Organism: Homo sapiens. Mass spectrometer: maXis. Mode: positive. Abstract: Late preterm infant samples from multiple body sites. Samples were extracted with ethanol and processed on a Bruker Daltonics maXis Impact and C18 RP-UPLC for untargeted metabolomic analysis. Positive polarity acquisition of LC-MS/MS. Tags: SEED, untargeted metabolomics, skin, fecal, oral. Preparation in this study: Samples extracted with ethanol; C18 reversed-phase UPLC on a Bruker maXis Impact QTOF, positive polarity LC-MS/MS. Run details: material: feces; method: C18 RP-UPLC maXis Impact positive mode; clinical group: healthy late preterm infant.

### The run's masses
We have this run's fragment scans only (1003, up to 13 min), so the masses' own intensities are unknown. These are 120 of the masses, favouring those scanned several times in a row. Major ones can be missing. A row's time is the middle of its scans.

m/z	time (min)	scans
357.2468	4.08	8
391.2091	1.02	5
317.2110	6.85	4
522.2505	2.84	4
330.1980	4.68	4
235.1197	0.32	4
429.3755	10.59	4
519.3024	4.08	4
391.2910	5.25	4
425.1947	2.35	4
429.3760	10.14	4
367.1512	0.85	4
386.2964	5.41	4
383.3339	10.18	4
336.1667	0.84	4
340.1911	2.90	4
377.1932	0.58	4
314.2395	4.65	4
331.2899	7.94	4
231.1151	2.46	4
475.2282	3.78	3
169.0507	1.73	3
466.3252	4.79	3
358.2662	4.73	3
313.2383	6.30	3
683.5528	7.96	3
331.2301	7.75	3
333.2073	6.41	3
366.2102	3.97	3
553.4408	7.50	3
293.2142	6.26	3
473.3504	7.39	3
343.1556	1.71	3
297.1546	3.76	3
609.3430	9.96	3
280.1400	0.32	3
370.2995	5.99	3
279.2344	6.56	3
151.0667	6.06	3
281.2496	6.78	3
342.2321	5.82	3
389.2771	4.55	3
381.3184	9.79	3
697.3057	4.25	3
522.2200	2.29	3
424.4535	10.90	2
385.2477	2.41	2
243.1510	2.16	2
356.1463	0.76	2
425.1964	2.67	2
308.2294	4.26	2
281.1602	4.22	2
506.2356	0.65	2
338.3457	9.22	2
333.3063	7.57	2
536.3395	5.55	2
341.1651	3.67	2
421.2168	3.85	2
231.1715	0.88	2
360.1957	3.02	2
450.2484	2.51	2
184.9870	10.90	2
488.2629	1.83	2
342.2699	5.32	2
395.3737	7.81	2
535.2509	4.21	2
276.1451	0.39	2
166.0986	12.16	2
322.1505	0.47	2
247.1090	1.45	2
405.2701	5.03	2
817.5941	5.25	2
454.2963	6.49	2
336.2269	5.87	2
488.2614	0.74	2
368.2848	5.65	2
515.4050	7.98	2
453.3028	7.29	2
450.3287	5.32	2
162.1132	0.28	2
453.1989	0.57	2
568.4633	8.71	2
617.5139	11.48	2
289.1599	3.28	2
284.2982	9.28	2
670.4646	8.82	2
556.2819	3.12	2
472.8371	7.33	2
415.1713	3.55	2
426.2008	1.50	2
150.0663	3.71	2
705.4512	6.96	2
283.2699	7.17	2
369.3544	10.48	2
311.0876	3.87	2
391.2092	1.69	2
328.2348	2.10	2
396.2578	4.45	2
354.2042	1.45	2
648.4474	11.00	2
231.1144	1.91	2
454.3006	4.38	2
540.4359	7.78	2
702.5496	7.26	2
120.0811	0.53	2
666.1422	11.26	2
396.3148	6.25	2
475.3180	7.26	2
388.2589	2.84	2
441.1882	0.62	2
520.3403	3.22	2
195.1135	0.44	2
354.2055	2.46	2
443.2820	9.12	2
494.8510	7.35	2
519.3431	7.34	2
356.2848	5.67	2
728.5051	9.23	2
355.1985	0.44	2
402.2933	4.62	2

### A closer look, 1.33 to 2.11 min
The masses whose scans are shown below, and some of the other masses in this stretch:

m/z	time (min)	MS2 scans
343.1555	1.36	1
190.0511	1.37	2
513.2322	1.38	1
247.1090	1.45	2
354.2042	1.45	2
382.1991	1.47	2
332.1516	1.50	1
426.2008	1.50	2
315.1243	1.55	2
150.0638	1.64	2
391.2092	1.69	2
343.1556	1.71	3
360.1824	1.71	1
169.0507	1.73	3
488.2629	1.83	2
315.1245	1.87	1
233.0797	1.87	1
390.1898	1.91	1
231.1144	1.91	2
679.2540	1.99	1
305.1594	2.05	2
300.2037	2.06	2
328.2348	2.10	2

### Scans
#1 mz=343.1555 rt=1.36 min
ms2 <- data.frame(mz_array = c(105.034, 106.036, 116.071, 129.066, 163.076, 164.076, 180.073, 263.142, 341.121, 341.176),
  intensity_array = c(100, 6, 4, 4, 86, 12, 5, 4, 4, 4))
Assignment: [M+H]+ of C20H22O5; best candidate, uncertain: Di(propylene glycol) dibenzoate, CC(COCC(C)OC(=O)c1ccccc1)OC(=O)c1ccccc1.
Fragment ions: 105.034 = C7H5O+; 163.076 = C10H11O2+
Chance of each structure for C20H22O5 [M+H]+: Di(propylene glycol) dibenzoate, CC(COCC(C)OC(=O)c1ccccc1)OC(=O)c1ccccc1 (60%); 2-(2-benzoyloxypropoxy)propyl benzoate, CC(COC(=O)c1ccccc1)OCC(C)OC(=O)c1ccccc1 (11%); 3-(3-benzoyloxypropoxy)propyl benzoate, O=C(OCCCOCCCOC(=O)c1ccccc1)c1ccccc1 (10%); 2-(1-benzoyloxypropan-2-yloxy)propyl benzoate, CC(COC(=O)c1ccccc1)OC(C)COC(=O)c1ccccc1 (9%); other (10%)

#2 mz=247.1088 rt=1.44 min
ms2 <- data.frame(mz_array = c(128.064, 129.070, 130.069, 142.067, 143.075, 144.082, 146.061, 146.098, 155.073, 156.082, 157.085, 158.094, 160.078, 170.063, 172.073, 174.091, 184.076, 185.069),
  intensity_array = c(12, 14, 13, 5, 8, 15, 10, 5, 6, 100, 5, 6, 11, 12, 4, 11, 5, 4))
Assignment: Tentative formulas, best first: C13H15N2O3+ 0.14. Low-mass fragments fit 156.082 C11H10N+, 146.098 C10H12N+, 144.082 C10H10N+.

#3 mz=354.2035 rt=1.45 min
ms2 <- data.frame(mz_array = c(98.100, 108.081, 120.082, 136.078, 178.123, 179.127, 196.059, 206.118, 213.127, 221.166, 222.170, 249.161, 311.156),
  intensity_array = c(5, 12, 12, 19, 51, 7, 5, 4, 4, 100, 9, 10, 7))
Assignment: Tentative composition C17H28N3O5+.
Fragment ions: 108.081 = C7H10N+; 120.082 = C8H10N+; 178.123 = C11H16NO+; 206.118 = C12H16NO2+; 221.166 = C13H21N2O+; 249.161 = C14H21N2O2+

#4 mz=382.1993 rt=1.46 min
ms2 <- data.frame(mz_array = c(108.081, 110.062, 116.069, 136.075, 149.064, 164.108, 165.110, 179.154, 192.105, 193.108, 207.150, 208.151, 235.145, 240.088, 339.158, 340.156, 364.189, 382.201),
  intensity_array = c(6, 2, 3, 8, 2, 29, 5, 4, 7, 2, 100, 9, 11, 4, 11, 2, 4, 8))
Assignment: Tentative composition C18H28N3O6+.
Fragment ions: 108.081 = C7H10N+; 164.108 = C10H14NO+; 207.150 = C12H19N2O+; 235.145 = C13H19N2O2+; 339.158 = C16H23N2O6+ loss of C2H5N; 364.189 = C18H26N3O5+ loss of H2O; 382.201 = C18H28N3O6+ (precursor)

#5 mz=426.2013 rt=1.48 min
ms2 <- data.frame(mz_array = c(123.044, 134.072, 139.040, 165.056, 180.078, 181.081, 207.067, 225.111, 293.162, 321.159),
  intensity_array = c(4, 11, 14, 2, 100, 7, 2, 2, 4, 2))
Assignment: Tentative formulas, best first: C18H28N5O7+ 0.10. Low-mass fragments fit 139.040 C7H7O3+, 134.072 C7H8N3+.

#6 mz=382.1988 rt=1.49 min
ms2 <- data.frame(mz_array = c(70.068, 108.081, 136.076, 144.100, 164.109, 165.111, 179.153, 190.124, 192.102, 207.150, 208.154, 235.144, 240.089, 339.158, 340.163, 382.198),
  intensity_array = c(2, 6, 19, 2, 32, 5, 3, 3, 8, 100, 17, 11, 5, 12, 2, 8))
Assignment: Tentative composition C18H28N3O6+.
Fragment ions: 108.081 = C7H10N+; 136.076 = C8H10NO+; 164.109 = C10H14NO+; 207.150 = C12H19N2O+; 240.089 = C11H14NO5+; 339.158 = C16H23N2O6+ loss of C2H5N; 382.198 = C18H28N3O6+ (precursor)

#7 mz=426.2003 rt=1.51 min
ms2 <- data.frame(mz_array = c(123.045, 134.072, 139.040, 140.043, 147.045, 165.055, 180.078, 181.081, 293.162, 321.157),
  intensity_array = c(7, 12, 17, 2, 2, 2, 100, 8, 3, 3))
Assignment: Low-mass fragments fit 139.040 C7H7O3+, 134.072 C7H8N3+, 123.045 C7H7O2+.

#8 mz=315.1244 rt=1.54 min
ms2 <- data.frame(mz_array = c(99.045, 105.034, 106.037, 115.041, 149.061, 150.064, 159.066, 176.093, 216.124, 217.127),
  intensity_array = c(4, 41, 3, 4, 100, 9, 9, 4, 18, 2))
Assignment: [M+H]+ of C18H18O5; best candidate, uncertain: Diethylene glycol dibenzoate, O=C(OCCOCCOC(=O)c1ccccc1)c1ccccc1.
Fragment ions: 105.034 = C7H5O+; 149.061 = C9H9O2+; 159.066 = C7H11O4+
Chance of each structure for C18H18O5 [M+H]+: Diethylene glycol dibenzoate, O=C(OCCOCCOC(=O)c1ccccc1)c1ccccc1 (55%); other (45%)

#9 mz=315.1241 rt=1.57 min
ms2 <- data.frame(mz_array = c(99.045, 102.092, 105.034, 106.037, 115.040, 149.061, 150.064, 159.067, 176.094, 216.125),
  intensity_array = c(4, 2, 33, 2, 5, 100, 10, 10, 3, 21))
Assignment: Likely Diethylene glycol dibenzoate, O=C(OCCOCCOC(=O)c1ccccc1)c1ccccc1 (C18H18O5, [M+H]+). This scan alone may not settle the call.
Fragment ions: 99.045 = C5H7O2+; 105.034 = C7H5O+ benzoyl; 115.040 = C5H7O3+; 149.061 = C9H9O2+ (piece *CCOC(=O)c1ccccc1); 159.067 = C7H11O4+
Chance of each structure for C18H18O5 [M+H]+: Diethylene glycol dibenzoate, O=C(OCCOCCOC(=O)c1ccccc1)c1ccccc1 (83%); other (17%)

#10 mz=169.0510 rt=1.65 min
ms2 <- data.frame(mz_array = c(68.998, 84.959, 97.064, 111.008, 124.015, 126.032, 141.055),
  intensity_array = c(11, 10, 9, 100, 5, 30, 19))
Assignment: [M+H]+ of C8H8O4; best candidate, uncertain: 2,6-Dimethoxyquinone, COC1=CC(=O)C=C(OC)C1=O.
Fragment ions: 68.998 = C3HO2+; 111.008 = C5H3O3+ loss of C3H6O; 126.032 = C6H6O3+•; 141.055 = C7H9O3+ loss of CO
Chance of each structure for C8H8O4 [M+H]+: 2,6-Dimethoxyquinone, COC1=CC(=O)C=C(OC)C1=O (60%); 2,5-Dimethoxy-1,4-benzoquinone, COC1=CC(=O)C(OC)=CC1=O (14%); 4,5-dimethoxycyclohexa-3,5-diene-1,2-dione, COC1=CC(=O)C(=O)C=C1OC (5%); 3,5-dimethoxycyclohexa-3,5-diene-1,2-dione, COC1=CC(=O)C(=O)C(OC)=C1 (4%); other (17%)

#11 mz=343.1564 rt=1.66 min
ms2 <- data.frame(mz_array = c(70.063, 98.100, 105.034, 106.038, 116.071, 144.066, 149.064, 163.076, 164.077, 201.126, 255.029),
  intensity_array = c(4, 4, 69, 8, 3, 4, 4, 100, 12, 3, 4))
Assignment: [M+H]+ of C20H22O5; probably Di(propylene glycol) dibenzoate, CC(COCC(C)OC(=O)c1ccccc1)OC(=O)c1ccccc1 or a near isomer. Likely class: Benzene and substituted derivatives. This scan alone may not settle the call.
Fragment ions: 105.034 = C7H5O+; 163.076 = C10H11O2+
Chance of each structure for C20H22O5 [M+H]+: Di(propylene glycol) dibenzoate, CC(COCC(C)OC(=O)c1ccccc1)OC(=O)c1ccccc1 (40%); 3-(3-benzoyloxypropoxy)propyl benzoate, O=C(OCCCOCCCOC(=O)c1ccccc1)c1ccccc1 (16%); 2-(2-benzoyloxypropoxy)propyl benzoate, CC(COC(=O)c1ccccc1)OCC(C)OC(=O)c1ccccc1 (10%); 3-(2-benzoyloxypropoxy)propyl benzoate, CC(COCCCOC(=O)c1ccccc1)OC(=O)c1ccccc1 (9%); other (25%)

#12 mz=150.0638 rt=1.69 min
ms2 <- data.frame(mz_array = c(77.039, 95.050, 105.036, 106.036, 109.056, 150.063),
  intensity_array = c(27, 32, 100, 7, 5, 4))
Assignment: The ion is C9H9O2+. What was isolated is the M+1 isotope of that ion.

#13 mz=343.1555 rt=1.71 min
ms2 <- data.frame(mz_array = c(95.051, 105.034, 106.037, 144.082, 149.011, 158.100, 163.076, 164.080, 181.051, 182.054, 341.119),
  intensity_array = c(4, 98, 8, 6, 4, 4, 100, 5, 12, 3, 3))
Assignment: [M+H]+ of C20H22O5; best candidate, uncertain: Di(propylene glycol) dibenzoate, CC(COCC(C)OC(=O)c1ccccc1)OC(=O)c1ccccc1. Likely class: Benzene and substituted derivatives.
Fragment ions: 105.034 = C7H5O+; 163.076 = C10H11O2+; 181.051 = C9H9O4+
Chance of each structure for C20H22O5 [M+H]+: Di(propylene glycol) dibenzoate, CC(COCC(C)OC(=O)c1ccccc1)OC(=O)c1ccccc1 (60%); 2-(2-benzoyloxypropoxy)propyl benzoate, CC(COC(=O)c1ccccc1)OCC(C)OC(=O)c1ccccc1 (11%); 3-(3-benzoyloxypropoxy)propyl benzoate, O=C(OCCCOCCCOC(=O)c1ccccc1)c1ccccc1 (10%); 2-(1-benzoyloxypropan-2-yloxy)propyl benzoate, CC(COC(=O)c1ccccc1)OC(C)COC(=O)c1ccccc1 (9%); other (10%)

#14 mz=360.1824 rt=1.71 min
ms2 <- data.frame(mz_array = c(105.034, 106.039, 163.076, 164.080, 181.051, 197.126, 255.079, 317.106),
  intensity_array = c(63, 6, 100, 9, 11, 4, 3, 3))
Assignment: Appears at about the same time as scan 11, and together they fit one molecule, C20H22O5, as [M+H]+ there and [M+NH4]+ here. [M+NH4]+ of C20H22O5; best candidate, uncertain: Di(propylene glycol) dibenzoate, CC(COCC(C)OC(=O)c1ccccc1)OC(=O)c1ccccc1. Likely class: Benzene and substituted derivatives.
Fragment ions: 105.034 = C7H5O+; 163.076 = C10H11O2+; 181.051 = C9H9O4+
Chance of each structure for C20H22O5 [M+NH4]+: Di(propylene glycol) dibenzoate, CC(COCC(C)OC(=O)c1ccccc1)OC(=O)c1ccccc1 (62%); 2-(2-benzoyloxypropoxy)propyl benzoate, CC(COC(=O)c1ccccc1)OCC(C)OC(=O)c1ccccc1 (14%); 2-(1-benzoyloxypropan-2-yloxy)propyl benzoate, CC(COC(=O)c1ccccc1)OC(C)COC(=O)c1ccccc1 (6%); 3-(3-benzoyloxypropoxy)propyl benzoate, O=C(OCCCOCCCOC(=O)c1ccccc1)c1ccccc1 (4%); other (14%)

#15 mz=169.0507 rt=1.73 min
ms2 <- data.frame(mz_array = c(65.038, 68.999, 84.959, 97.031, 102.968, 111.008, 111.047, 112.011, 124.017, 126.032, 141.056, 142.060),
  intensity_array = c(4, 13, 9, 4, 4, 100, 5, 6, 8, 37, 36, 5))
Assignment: [M+H]+ of C8H8O4; best candidate, uncertain: 2,6-Dimethoxyquinone, COC1=CC(=O)C=C(OC)C1=O. Likely class: Organooxygen compounds.
Fragment ions: 111.008 = C5H3O3+ loss of C3H6O; 126.032 = C6H6O3+•; 141.056 = C7H9O3+ loss of CO
Chance of each structure for C8H8O4 [M+H]+: 2,6-Dimethoxyquinone, COC1=CC(=O)C=C(OC)C1=O (60%); 2,5-Dimethoxy-1,4-benzoquinone, COC1=CC(=O)C(OC)=CC1=O (14%); 4,5-dimethoxycyclohexa-3,5-diene-1,2-dione, COC1=CC(=O)C(=O)C=C1OC (5%); 3,5-dimethoxycyclohexa-3,5-diene-1,2-dione, COC1=CC(=O)C(=O)C(OC)=C1 (4%); other (17%)

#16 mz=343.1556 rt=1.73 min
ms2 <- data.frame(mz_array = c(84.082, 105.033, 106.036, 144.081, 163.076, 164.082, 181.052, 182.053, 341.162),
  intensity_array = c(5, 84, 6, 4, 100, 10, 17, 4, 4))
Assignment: [M+H]+ of C20H22O5; best candidate, uncertain: Di(propylene glycol) dibenzoate, CC(COCC(C)OC(=O)c1ccccc1)OC(=O)c1ccccc1.
Fragment ions: 105.033 = C7H5O+; 163.076 = C10H11O2+
Chance of each structure for C20H22O5 [M+H]+: Di(propylene glycol) dibenzoate, CC(COCC(C)OC(=O)c1ccccc1)OC(=O)c1ccccc1 (60%); 2-(2-benzoyloxypropoxy)propyl benzoate, CC(COC(=O)c1ccccc1)OCC(C)OC(=O)c1ccccc1 (11%); 3-(3-benzoyloxypropoxy)propyl benzoate, O=C(OCCCOCCCOC(=O)c1ccccc1)c1ccccc1 (10%); 2-(1-benzoyloxypropan-2-yloxy)propyl benzoate, CC(COC(=O)c1ccccc1)OC(C)COC(=O)c1ccccc1 (9%); other (10%)

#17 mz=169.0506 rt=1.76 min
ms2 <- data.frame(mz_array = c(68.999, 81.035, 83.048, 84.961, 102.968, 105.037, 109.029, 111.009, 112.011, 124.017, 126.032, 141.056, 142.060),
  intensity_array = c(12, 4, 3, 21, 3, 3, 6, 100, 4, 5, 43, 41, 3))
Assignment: [M+H]+ of C8H8O4; best candidate, uncertain: 2,6-Dimethoxyquinone, COC1=CC(=O)C=C(OC)C1=O.
Fragment ions: 109.029 = C6H5O2+ loss of C2H4O2; 111.009 = C5H3O3+ loss of C3H6O; 126.032 = C6H6O3+•; 141.056 = C7H9O3+ loss of CO
Chance of each structure for C8H8O4 [M+H]+: 2,6-Dimethoxyquinone, COC1=CC(=O)C=C(OC)C1=O (60%); 2,5-Dimethoxy-1,4-benzoquinone, COC1=CC(=O)C(OC)=CC1=O (14%); 4,5-dimethoxycyclohexa-3,5-diene-1,2-dione, COC1=CC(=O)C(=O)C=C1OC (5%); 3,5-dimethoxycyclohexa-3,5-diene-1,2-dione, COC1=CC(=O)C(=O)C(OC)=C1 (4%); other (17%)

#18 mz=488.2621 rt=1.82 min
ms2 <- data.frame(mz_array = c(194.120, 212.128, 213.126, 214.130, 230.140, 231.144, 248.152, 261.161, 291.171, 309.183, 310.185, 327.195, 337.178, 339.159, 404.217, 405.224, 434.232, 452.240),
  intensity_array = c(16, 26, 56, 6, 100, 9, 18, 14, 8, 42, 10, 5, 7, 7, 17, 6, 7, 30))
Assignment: C22H38N3O9+; most likely C22H37N3O9 as [M+H]+. No structure assigned.
Fragment ions: 212.128 = C11H18NO3+; 213.126 = C10H17N2O3+; 230.140 = C11H20NO4+; 248.152 = C11H22NO5+; 261.161 = C15H21N2O2+; 309.183 = C16H25N2O4+; 337.178 = C17H25N2O5+; 339.159 = C16H23N2O6+; 404.217 = C18H32N2O8+•; 405.224 = C18H33N2O8+ loss of C4H5NO; 434.232 = C22H32N3O6+ loss of 3 H2O
Chance of each structure for C22H37N3O9 [M+H]+: CC(C)CC(NCC(=O)C(O)C(O)C(O)CO)C(=O)N1CCCC1C(=O)N1CCCC1C(=O)O (in silico) (9%); CCC(C)C(NCC(=O)C(O)C(O)C(O)CO)C(=O)N1CCCC1C(=O)N1CCCC1C(=O)O (in silico) (5%); other (86%)

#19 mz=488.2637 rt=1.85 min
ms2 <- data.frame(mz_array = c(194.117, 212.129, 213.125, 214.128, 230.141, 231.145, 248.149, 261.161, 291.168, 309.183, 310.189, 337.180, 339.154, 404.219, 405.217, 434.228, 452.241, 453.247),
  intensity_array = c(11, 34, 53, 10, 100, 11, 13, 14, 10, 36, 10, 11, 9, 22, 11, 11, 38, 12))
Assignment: C22H38N3O9+; most likely C22H37N3O9 as [M+H]+. No structure assigned.
Fragment ions: 212.129 = C11H18NO3+; 213.125 = C10H17N2O3+; 230.141 = C11H20NO4+; 261.161 = C15H21N2O2+; 309.183 = C16H25N2O4+; 337.180 = C20H23N3O2+•; 404.219 = C21H30N3O5+; 434.228 = C19H34N2O9+•; 452.241 = C22H34N3O7+ loss of 2 H2O
Chance of each structure for C22H37N3O9 [M+H]+: CC(C)CC(NCC(=O)C(O)C(O)C(O)CO)C(=O)N1CCCC1C(=O)N1CCCC1C(=O)O (in silico) (9%); CCC(C)C(NCC(=O)C(O)C(O)C(O)CO)C(=O)N1CCCC1C(=O)N1CCCC1C(=O)O (in silico) (5%); other (86%)

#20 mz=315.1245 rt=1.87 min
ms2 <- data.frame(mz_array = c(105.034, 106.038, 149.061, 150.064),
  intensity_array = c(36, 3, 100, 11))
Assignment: [M+H]+ of C18H18O5; best candidate, uncertain: Diethylene glycol dibenzoate, O=C(OCCOCCOC(=O)c1ccccc1)c1ccccc1.
Fragment ions: 105.034 = C7H5O+; 149.061 = C9H9O2+
Chance of each structure for C18H18O5 [M+H]+: Diethylene glycol dibenzoate, O=C(OCCOCCOC(=O)c1ccccc1)c1ccccc1 (56%); other (44%)

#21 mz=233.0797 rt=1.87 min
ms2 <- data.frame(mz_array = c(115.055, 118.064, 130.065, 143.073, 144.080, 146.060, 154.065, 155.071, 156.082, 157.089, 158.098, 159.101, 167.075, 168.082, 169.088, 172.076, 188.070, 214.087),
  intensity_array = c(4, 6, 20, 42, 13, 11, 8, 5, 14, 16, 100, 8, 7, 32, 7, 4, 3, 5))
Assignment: The ion is C11H14NaO4+. This ion alone may not settle the call. Much of the strong signal is not assigned to this ion.

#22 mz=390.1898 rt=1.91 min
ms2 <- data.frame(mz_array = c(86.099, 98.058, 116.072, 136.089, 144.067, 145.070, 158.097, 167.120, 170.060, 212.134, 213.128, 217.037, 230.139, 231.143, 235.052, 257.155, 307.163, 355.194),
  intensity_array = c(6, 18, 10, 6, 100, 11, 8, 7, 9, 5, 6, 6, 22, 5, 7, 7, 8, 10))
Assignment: Tentative composition C16H28N3O8+.
Fragment ions: 116.072 = C5H10NO2+; 144.067 = C6H10NO3+; 158.097 = C11H12N+; 167.120 = C9H15N2O+; 170.060 = C11H8NO+; 213.128 = C15H17O+; 230.139 = C11H20NO4+

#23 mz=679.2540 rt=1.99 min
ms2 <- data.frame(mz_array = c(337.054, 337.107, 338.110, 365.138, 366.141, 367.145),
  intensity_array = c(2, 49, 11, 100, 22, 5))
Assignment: Tentative formulas, best first: C27H43N4O14S+ 0.20.

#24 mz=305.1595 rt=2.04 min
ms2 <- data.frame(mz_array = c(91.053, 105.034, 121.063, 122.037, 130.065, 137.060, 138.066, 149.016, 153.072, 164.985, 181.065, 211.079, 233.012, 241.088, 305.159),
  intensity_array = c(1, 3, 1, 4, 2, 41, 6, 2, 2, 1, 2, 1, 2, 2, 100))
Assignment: Likely Hexaethylene glycol, OCCOCCOCCOCCOCCOCCO (C12H26O7, [M+Na]+). This ion alone may not settle the call.
Fragment ions: 105.034 = C7H5O+; 122.037 = C7H6O2+•; 137.060 = C8H9O2+; 305.159 = C12H26NaO7+ (precursor)

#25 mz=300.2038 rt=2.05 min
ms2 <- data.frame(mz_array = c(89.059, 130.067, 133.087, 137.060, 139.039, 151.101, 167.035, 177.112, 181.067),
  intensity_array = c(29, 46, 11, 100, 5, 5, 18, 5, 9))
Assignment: Comes out with scan 24, and together they fit one molecule, C12H26O7, as [M+Na]+ there and [M+NH4]+ here. That would make the ion C12H30NO7+.
Fragment ions: 133.087 = C6H13O3+; 137.060 = C8H9O2+; 139.039 = C7H7O3+

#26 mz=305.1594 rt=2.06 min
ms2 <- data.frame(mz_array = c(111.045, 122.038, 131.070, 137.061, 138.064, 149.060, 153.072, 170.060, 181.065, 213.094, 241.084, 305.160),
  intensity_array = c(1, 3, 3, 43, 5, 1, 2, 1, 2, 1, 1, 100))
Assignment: Likely Hexaethylene glycol, OCCOCCOCCOCCOCCOCCO (C12H26O7, [M+Na]+). This ion alone may not settle the call.
Fragment ions: 137.061 = C8H9O2+; 305.160 = C12H26NaO7+ (precursor)

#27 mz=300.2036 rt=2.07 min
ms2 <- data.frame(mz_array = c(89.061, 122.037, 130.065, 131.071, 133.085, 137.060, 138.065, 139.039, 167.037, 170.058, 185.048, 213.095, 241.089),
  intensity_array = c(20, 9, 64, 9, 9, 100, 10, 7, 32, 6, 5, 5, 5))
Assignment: Appears at about the same time as scan 24, and the two masses fit one molecule, C12H26O7, as [M+Na]+ there and [M+NH4]+ here. The ion is then C12H30NO7+.
Fragment ions: 89.061 = C4H9O2+; 137.060 = C8H9O2+; 139.039 = C7H7O3+

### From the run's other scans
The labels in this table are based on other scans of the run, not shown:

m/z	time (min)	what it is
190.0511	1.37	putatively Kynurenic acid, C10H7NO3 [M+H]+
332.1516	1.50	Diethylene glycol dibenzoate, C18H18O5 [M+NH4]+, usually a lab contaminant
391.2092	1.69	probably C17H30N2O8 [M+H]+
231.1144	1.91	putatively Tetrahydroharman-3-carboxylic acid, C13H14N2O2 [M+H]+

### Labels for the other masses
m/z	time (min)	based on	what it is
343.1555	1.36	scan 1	tentatively Di(propylene glycol) dibenzoate, C20H22O5 [M+H]+, usually a lab contaminant
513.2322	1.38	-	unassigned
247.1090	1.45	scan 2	unassigned
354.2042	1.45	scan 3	tentatively C17H28N3O5+
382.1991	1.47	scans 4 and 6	tentatively C18H28N3O6+
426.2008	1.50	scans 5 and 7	unassigned
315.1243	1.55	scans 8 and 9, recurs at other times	likely Diethylene glycol dibenzoate, C18H18O5 [M+H]+, usually a lab contaminant (perhaps background, or a peak's tail)
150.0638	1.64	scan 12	perhaps an isotope peak of C9H9O2+
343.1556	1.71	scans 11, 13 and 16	likely Di(propylene glycol) dibenzoate or an isomer, C20H22O5 [M+H]+, usually a lab contaminant
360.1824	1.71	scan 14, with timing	probably [M+NH4]+ of the molecule that gives 343.1556 (likely Di(propylene glycol) dibenzoate or an isomer), usually a lab contaminant
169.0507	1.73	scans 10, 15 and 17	tentatively 2,6-Dimethoxyquinone, C8H8O4 [M+H]+
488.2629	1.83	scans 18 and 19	probably C22H37N3O9 [M+H]+
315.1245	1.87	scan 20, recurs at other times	tentatively Diethylene glycol dibenzoate, C18H18O5 [M+H]+, usually a lab contaminant (perhaps background, or a peak's tail)
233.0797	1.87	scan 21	probably C11H14NaO4+ (the spectrum may be mixed)
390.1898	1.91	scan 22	tentatively C16H28N3O8+
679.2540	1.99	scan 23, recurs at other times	unassigned (perhaps background, or a peak's tail)
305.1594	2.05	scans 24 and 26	likely Hexaethylene glycol, C12H26O7 [M+Na]+, usually a lab contaminant
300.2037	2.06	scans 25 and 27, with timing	probably [M+NH4]+ of the molecule that gives 305.1594 (likely Hexaethylene glycol), usually a lab contaminant
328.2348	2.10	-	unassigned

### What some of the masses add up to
- At 1.71 min, 2 masses probably come from one molecule, likely Di(propylene glycol) dibenzoate or an isomer (C20H22O5), usually a lab contaminant: 343.1556 [M+H]+ and 360.1824 [M+NH4]+.
- At 2.05 min, 2 masses probably come from one molecule, likely Hexaethylene glycol (C12H26O7), usually a lab contaminant: 305.1594 [M+Na]+ and 300.2037 [M+NH4]+.